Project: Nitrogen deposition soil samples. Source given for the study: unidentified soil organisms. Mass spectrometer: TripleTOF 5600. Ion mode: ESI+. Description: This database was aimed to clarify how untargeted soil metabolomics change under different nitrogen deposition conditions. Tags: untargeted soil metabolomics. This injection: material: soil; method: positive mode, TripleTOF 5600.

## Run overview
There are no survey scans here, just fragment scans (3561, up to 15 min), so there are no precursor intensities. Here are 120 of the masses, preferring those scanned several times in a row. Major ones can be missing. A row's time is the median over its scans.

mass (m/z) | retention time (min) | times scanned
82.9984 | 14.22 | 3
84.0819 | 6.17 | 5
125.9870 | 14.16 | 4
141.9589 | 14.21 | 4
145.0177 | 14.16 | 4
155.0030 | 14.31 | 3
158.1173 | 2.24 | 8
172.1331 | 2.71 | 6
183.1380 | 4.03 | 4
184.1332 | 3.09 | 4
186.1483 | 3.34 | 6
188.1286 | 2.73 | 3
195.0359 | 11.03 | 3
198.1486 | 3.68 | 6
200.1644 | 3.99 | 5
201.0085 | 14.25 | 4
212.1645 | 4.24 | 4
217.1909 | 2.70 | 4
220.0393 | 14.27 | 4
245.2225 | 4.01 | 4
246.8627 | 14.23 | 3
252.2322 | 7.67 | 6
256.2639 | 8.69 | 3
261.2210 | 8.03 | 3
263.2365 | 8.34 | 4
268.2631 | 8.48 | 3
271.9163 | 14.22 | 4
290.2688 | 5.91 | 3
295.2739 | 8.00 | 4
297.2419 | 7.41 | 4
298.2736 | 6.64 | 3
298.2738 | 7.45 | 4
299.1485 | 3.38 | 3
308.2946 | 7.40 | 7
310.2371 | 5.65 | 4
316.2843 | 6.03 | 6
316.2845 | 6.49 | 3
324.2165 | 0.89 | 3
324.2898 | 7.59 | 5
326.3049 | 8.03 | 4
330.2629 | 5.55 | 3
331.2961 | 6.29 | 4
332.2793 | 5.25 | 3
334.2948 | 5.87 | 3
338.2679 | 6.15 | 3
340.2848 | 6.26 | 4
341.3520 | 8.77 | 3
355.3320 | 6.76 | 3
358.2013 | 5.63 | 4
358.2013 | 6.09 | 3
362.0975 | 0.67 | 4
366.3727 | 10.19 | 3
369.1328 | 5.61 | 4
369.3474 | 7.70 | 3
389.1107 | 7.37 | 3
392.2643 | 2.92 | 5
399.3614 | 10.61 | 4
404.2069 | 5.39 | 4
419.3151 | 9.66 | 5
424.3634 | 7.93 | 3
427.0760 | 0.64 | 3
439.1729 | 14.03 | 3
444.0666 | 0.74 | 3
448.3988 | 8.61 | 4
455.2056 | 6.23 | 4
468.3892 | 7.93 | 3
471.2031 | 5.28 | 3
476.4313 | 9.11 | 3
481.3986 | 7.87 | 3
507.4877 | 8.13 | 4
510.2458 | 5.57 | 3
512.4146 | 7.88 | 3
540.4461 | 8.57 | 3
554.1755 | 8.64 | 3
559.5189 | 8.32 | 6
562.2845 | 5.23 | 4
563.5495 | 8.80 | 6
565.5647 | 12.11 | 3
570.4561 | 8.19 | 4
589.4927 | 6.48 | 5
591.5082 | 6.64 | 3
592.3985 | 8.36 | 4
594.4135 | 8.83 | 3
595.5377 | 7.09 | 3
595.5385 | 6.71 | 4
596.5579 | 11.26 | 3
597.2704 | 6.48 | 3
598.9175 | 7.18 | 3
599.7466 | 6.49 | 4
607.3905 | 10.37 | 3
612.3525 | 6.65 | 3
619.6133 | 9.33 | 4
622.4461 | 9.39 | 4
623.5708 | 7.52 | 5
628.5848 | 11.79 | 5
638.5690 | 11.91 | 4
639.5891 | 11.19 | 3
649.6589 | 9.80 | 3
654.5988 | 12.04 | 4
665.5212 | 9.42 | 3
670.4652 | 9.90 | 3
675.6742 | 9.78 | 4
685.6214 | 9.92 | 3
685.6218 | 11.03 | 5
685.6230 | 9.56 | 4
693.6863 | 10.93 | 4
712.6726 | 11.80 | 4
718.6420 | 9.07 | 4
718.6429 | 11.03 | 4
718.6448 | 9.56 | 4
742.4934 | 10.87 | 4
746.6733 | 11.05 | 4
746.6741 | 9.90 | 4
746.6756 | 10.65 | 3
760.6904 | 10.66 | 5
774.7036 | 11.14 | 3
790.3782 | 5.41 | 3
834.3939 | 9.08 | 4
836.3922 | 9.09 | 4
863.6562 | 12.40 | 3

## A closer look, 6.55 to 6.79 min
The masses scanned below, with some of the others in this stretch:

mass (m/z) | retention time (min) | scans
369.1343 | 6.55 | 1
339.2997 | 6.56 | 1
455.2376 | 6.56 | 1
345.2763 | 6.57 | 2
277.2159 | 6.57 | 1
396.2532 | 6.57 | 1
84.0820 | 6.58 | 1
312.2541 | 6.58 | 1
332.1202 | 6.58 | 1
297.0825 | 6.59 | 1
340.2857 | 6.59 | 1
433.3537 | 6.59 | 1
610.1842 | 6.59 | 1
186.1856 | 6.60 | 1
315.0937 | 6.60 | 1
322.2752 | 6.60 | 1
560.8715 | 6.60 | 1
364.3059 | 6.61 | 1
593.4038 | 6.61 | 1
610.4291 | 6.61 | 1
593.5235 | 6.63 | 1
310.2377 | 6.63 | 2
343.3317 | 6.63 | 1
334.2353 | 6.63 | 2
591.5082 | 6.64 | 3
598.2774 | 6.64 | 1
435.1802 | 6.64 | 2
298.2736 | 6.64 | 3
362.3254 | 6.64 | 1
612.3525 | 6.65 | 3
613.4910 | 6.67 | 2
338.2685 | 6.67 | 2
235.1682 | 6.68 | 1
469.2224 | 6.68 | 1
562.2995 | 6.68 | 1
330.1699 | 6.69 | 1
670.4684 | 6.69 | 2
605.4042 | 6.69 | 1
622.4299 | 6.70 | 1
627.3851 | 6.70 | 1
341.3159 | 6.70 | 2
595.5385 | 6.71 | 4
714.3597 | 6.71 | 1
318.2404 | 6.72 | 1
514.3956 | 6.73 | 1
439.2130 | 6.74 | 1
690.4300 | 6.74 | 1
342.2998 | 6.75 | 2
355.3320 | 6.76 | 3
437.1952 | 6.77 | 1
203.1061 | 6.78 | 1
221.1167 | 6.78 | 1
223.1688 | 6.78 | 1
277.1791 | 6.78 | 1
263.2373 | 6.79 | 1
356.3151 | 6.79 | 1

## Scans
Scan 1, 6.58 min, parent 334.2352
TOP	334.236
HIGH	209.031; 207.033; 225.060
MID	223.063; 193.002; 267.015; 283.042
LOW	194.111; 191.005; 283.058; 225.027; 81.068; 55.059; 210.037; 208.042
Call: The ion is C18H33NNaO3+. Another ion of the same compound would help confirm this.

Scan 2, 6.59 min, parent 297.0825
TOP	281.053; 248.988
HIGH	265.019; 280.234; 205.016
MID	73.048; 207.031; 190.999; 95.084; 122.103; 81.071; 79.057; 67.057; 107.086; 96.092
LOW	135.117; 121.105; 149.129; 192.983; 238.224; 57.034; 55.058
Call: Likely siloxane background ion. Estimated probability 0.95.

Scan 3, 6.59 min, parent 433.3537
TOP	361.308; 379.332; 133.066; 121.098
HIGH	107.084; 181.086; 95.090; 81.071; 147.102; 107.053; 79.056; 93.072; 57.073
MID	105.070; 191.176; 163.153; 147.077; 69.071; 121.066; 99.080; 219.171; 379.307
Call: Best ion formula, uncertain: C24H49O6+. This scan alone may not settle the call. Estimated probability 0.82.
Candidates for C24H48O6 [M+H]+, with the chance of each: Tetrasclerol F, CCCCCCCCCC(O)C(O)CCC(O)C(O)CCCCCCCCC(=O)O: 0.14; [1,2,2,3,3-pentakis(hydroxymethyl)cyclooctadecyl]methanol, OCC1(CO)CCCCCCCCCCCCCCCC(CO)(CO)C1(CO)CO: 0.03; none of these: 0.83
Assigned peaks: 379.307 = C20H43O6+ (C4H6 lost); 361.308 = C24H41O2+; 181.086 = C10H13O3+; 147.102 = C7H15O3+; 133.066 = C9H9O+; 121.066 = C8H9O+; 107.084 = C8H11+; 105.070 = C8H9+; 99.080 = C6H11O+; 93.072 = C7H9+; 81.071 = C6H9+; 69.071 = C5H9+

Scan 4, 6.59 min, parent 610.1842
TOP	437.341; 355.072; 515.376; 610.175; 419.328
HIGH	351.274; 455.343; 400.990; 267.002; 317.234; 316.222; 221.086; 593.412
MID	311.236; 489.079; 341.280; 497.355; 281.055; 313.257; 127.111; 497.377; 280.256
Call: Not annotated.

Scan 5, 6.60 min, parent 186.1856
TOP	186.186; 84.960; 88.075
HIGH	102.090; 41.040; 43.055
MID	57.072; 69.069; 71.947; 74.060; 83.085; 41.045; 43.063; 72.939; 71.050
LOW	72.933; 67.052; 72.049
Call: The ion is C11H24NO+. Estimated probability 1.00.
Assigned peaks: 186.186 = C11H24NO+ (precursor); 102.090 = C5H12NO+ (C6H12 lost); 88.075 = C4H10NO+ (C7H14 lost); 83.085 = C6H11+; 74.060 = C3H8NO+; 71.050 = C4H7O+; 69.069 = C5H9+; 43.055 = C3H7+; 41.040 = C3H5+

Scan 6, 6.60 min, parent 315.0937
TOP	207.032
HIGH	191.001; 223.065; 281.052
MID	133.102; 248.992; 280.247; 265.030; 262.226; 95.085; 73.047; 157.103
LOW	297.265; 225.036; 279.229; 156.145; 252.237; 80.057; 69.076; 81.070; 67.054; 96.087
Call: Likely siloxane background ion. Estimated probability 0.95.

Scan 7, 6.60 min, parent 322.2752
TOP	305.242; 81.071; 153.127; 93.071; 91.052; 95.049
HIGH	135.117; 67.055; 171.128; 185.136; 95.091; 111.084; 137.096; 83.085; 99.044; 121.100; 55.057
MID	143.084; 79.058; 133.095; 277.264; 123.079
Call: The ion is C20H36NO2+. Estimated probability 0.98.
Assigned peaks: 153.127 = C10H17O+; 143.084 = C11H11+; 137.096 = C9H13O+; 135.117 = C10H15+; 123.079 = C8H11O+; 121.100 = C9H13+; 99.044 = C5H7O2+; 95.049 = C6H7O+; 93.071 = C7H9+; 83.085 = C6H11+; 81.071 = C6H9+; 67.055 = C5H7+

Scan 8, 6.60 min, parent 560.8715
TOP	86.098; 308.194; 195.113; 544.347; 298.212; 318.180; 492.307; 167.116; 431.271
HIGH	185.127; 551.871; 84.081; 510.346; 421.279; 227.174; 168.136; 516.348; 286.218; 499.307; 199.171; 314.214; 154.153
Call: By mass alone: 86.098 C5H12N+, 84.081 C5H10N+.

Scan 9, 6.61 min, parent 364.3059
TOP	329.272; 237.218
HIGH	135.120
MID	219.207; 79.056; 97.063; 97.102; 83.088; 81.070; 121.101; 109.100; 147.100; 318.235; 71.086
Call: Best ion formula, uncertain: C19H42NO5+. This scan alone may not settle the call.

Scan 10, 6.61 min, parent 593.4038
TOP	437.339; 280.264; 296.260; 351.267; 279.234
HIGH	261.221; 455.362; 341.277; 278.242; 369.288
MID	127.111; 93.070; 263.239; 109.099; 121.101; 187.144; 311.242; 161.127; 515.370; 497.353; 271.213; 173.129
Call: Best ion formula, uncertain: C34H57O8+. Another ion of the same compound would help confirm this. Some main peaks are unassigned, so the spectrum may be mixed.

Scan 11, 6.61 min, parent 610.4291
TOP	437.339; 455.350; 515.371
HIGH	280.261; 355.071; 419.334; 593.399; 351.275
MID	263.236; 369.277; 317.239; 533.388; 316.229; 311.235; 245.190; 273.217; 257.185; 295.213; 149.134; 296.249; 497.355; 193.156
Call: Best ion formula, uncertain: C34H60NO8+. Estimated probability 0.80.
Assigned peaks: 593.399 = C34H57O8+ (NH3 lost); 533.388 = C32H53O6+ (C2H7NO2 lost); 515.371 = C32H51O5+; 419.334 = C23H47O6+; 351.275 = C18H39O6+; 316.229 = C20H30NO2+; 311.235 = C22H31O+; 295.213 = C14H31O6+; 280.261 = C18H34NO+; 263.236 = C18H31O+; 245.190 = C17H25O+; 149.134 = C11H17+

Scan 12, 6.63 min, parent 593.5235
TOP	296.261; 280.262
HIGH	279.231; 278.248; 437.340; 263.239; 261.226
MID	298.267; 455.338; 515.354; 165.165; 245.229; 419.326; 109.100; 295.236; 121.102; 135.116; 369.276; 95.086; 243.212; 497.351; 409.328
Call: By mass alone: 165.165 C12H21+, 121.102 C9H13+. Tentative formulas, best first: C36H69N2O4+, score 0.44.

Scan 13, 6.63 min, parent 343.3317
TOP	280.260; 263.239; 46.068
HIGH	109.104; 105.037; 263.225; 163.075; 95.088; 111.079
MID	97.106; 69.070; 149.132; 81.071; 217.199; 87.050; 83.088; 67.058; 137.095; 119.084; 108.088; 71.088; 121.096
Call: By mass alone: 121.096 C4H13N2O2+, 81.071 C6H9+, 69.070 C5H9+.

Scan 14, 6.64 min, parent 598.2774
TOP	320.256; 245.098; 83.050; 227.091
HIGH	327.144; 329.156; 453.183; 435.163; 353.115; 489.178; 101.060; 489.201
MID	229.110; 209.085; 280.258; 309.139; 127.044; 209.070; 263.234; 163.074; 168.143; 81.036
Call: Tentative formulas, best first: C36H40NO7+, score 0.13.

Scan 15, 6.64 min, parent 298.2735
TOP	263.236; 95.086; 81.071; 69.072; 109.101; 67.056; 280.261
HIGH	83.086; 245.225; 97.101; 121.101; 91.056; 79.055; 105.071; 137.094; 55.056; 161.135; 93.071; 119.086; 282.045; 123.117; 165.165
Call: The ion is C18H36NO2+. Estimated probability 1.00.
Assigned peaks: 280.261 = C18H34NO+ (H2O lost); 263.236 = C18H31O+ (H2O + NH3 lost); 245.225 = C18H29+ (2 H2O + NH3 lost); 165.165 = C12H21+; 123.117 = C9H15+; 121.101 = C9H13+; 119.086 = C9H11+; 109.101 = C8H13+; 105.071 = C8H9+; 97.101 = C7H13+; 95.086 = C7H11+; 93.071 = C7H9+; 83.086 = C6H11+; 81.071 = C6H9+; 79.055 = C6H7+; 69.072 = C5H9+; 55.056 = C4H7+

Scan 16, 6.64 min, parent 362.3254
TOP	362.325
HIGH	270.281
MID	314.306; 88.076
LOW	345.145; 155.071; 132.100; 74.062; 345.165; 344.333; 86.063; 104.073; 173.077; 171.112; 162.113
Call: The ion is C20H44NO4+. Estimated probability 0.97.
Candidates for C20H43NO4 [M+H]+, with the chance of each: 3-[2,3-dihydroxypropyl(tetradecyl)amino]propane-1,2-diol, CCCCCCCCCCCCCCN(CC(O)CO)CC(O)CO: 0.23; none of these: 0.77
Assigned peaks: 362.325 = C20H44NO4+ (precursor); 314.306 = C19H40NO2+ (CH4O2 lost); 270.281 = C17H36NO+ (C3H8O3 lost); 132.100 = C6H14NO2+; 88.076 = C4H10NO+

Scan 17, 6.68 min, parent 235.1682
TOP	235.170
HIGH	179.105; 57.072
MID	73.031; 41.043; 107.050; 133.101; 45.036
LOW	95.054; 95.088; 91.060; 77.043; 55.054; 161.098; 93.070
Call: The ion is C15H23O2+. This scan alone may not settle the call.

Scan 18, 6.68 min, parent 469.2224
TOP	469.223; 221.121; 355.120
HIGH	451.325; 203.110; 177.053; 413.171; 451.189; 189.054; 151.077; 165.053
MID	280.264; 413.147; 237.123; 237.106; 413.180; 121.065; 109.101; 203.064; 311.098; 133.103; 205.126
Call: Best ion formula, uncertain: C27H33O7+. This scan alone may not settle the call.

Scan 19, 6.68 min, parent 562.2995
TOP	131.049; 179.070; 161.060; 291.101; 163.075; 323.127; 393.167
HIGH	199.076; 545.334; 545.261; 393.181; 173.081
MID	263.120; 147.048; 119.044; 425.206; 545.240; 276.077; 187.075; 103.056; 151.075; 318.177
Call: The ion is C30H44NO9+. Estimated probability 1.00.
Assigned peaks: 291.101 = C19H15O3+; 199.076 = C13H11O2+; 187.075 = C12H11O2+; 179.070 = C10H11O3+; 173.081 = C8H13O4+; 163.075 = C10H11O2+; 161.060 = C10H9O2+; 151.075 = C9H11O2+; 131.049 = C9H7O+

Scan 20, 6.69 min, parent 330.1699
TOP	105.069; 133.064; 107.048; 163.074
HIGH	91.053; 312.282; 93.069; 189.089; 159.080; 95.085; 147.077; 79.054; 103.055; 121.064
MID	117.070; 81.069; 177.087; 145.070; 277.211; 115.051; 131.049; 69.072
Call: [M+NH4]+ of C19H20O4; best candidate, uncertain: c1cc(OCC2CO2)ccc1Cc1ccc(OCC2CO2)cc1. Estimated probability 0.50.
Candidates for C19H20O4 [M+NH4]+, with the chance of each: c1cc(OCC2CO2)ccc1Cc1ccc(OCC2CO2)cc1: 0.50; c1cc(OCOc2ccc(CC3CO3)cc2)ccc1CC1CO1: 0.07; c1ccc(OCC2CO2)c(Cc2ccccc2OCC2CO2)c1: 0.06; c1cc(OCC2CO2)ccc1Cc1ccc(C2COCO2)cc1: 0.05; none of these: 0.32
Assigned peaks: 189.089 = C12H13O2+; 163.074 = C10H11O2+; 159.080 = C11H11O+; 133.064 = C9H9O+; 131.049 = C9H7O+; 121.064 = C8H9O+; 117.070 = C9H9+; 107.048 = C7H7O+; 105.069 = C8H9+; 103.055 = C8H7+; 95.085 = C7H11+; 93.069 = C7H9+; 91.053 = C7H7+; 81.069 = C6H9+; 79.054 = C6H7+; 69.072 = C5H9+

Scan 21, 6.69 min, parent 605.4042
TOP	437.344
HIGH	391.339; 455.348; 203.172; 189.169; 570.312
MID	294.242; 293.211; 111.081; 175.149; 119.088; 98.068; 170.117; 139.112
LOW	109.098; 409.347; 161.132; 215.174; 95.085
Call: Best ion formula, uncertain: C35H57O8+. Estimated probability 0.73.
Candidates for C35H56O8 [M+H]+, with the chance of each: Cauloside A, CC1(C)CCC2(C(=O)O)CCC3(C)C(=CCC4C5(C)CCC(OC6OCC(O)C(O)C6O)C(C)(CO)C5CCC43C)C2C1: 0.35; none of these: 0.65
Assigned peaks: 455.348 = C30H47O3+; 409.347 = C29H45O+; 293.211 = C18H29O3+; 175.149 = C13H19+; 161.132 = C12H17+; 139.112 = C9H15O+; 111.081 = C7H11O+

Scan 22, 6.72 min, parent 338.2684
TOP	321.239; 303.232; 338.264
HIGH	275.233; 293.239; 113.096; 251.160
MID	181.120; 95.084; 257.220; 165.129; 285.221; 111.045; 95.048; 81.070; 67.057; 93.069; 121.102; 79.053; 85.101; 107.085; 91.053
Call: Precursor loses H2O + NH3 to 303.232. By mass alone: 165.129 C11H17O+, 121.102 C9H13+, 85.101 C6H13+, 81.070 C6H9+.

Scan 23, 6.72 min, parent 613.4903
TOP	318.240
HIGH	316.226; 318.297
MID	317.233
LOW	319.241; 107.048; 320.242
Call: Best ion formula, uncertain: C36H66N2NaO4+. Estimated probability 0.85.
Assigned peaks: 318.297 = C18H40NO3+

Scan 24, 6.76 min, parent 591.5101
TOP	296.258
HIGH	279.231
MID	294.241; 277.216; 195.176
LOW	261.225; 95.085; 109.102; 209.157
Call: Best ion formula, uncertain: C36H67N2O4+. Another ion of the same compound would help confirm this. Estimated probability 0.83.
Assigned peaks: 296.258 = C18H34NO2+; 294.241 = C18H32NO2+; 277.216 = C18H29O2+; 195.176 = C13H23O+; 95.085 = C7H11+

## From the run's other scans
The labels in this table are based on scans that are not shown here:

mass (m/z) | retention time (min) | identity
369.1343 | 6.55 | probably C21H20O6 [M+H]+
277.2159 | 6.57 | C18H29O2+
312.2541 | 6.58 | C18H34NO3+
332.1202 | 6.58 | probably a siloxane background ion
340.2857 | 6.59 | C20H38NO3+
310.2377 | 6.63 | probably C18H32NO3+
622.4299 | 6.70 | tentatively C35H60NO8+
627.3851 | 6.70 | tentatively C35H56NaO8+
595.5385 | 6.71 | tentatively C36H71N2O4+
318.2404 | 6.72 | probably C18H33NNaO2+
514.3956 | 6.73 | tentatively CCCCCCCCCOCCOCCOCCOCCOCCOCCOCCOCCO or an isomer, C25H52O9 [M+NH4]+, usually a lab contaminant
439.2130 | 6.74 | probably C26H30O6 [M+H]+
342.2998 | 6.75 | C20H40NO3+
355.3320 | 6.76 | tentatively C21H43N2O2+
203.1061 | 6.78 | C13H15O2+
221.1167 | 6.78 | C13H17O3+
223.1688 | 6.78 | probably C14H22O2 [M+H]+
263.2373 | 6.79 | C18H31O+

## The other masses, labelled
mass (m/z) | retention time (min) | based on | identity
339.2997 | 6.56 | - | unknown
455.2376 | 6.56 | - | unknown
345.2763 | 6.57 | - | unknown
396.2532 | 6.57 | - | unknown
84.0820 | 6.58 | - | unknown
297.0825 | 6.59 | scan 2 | probably a siloxane background ion
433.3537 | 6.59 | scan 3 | tentatively C24H49O6+
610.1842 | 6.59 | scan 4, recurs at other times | unknown (perhaps background, or a peak's tail)
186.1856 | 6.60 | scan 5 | C11H24NO+
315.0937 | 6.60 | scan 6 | probably a siloxane background ion
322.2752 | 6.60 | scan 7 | C20H36NO2+
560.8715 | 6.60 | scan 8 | unknown
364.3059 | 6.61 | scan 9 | tentatively C19H42NO5+
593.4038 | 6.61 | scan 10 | tentatively C34H57O8+ (the spectrum may be mixed)
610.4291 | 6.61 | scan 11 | tentatively C34H60NO8+
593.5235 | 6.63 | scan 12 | unknown
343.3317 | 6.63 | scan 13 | unknown
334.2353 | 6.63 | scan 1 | probably C18H33NNaO3+
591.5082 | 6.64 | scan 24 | tentatively C36H67N2O4+
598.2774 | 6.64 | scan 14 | unknown
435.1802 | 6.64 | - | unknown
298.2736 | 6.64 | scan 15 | C18H36NO2+
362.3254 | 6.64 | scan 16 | C20H44NO4+
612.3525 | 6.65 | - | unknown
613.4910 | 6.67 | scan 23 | tentatively C36H66N2NaO4+
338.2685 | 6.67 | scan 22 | unknown
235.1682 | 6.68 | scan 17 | probably C15H23O2+
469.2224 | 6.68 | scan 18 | tentatively C27H33O7+
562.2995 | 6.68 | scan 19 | C30H44NO9+
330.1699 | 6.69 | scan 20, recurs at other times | tentatively c1cc(OCC2CO2)ccc1Cc1ccc(OCC2CO2)cc1, C19H20O4 [M+NH4]+, usually a lab contaminant (perhaps background, or a peak's tail)
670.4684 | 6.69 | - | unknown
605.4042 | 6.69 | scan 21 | tentatively C35H57O8+
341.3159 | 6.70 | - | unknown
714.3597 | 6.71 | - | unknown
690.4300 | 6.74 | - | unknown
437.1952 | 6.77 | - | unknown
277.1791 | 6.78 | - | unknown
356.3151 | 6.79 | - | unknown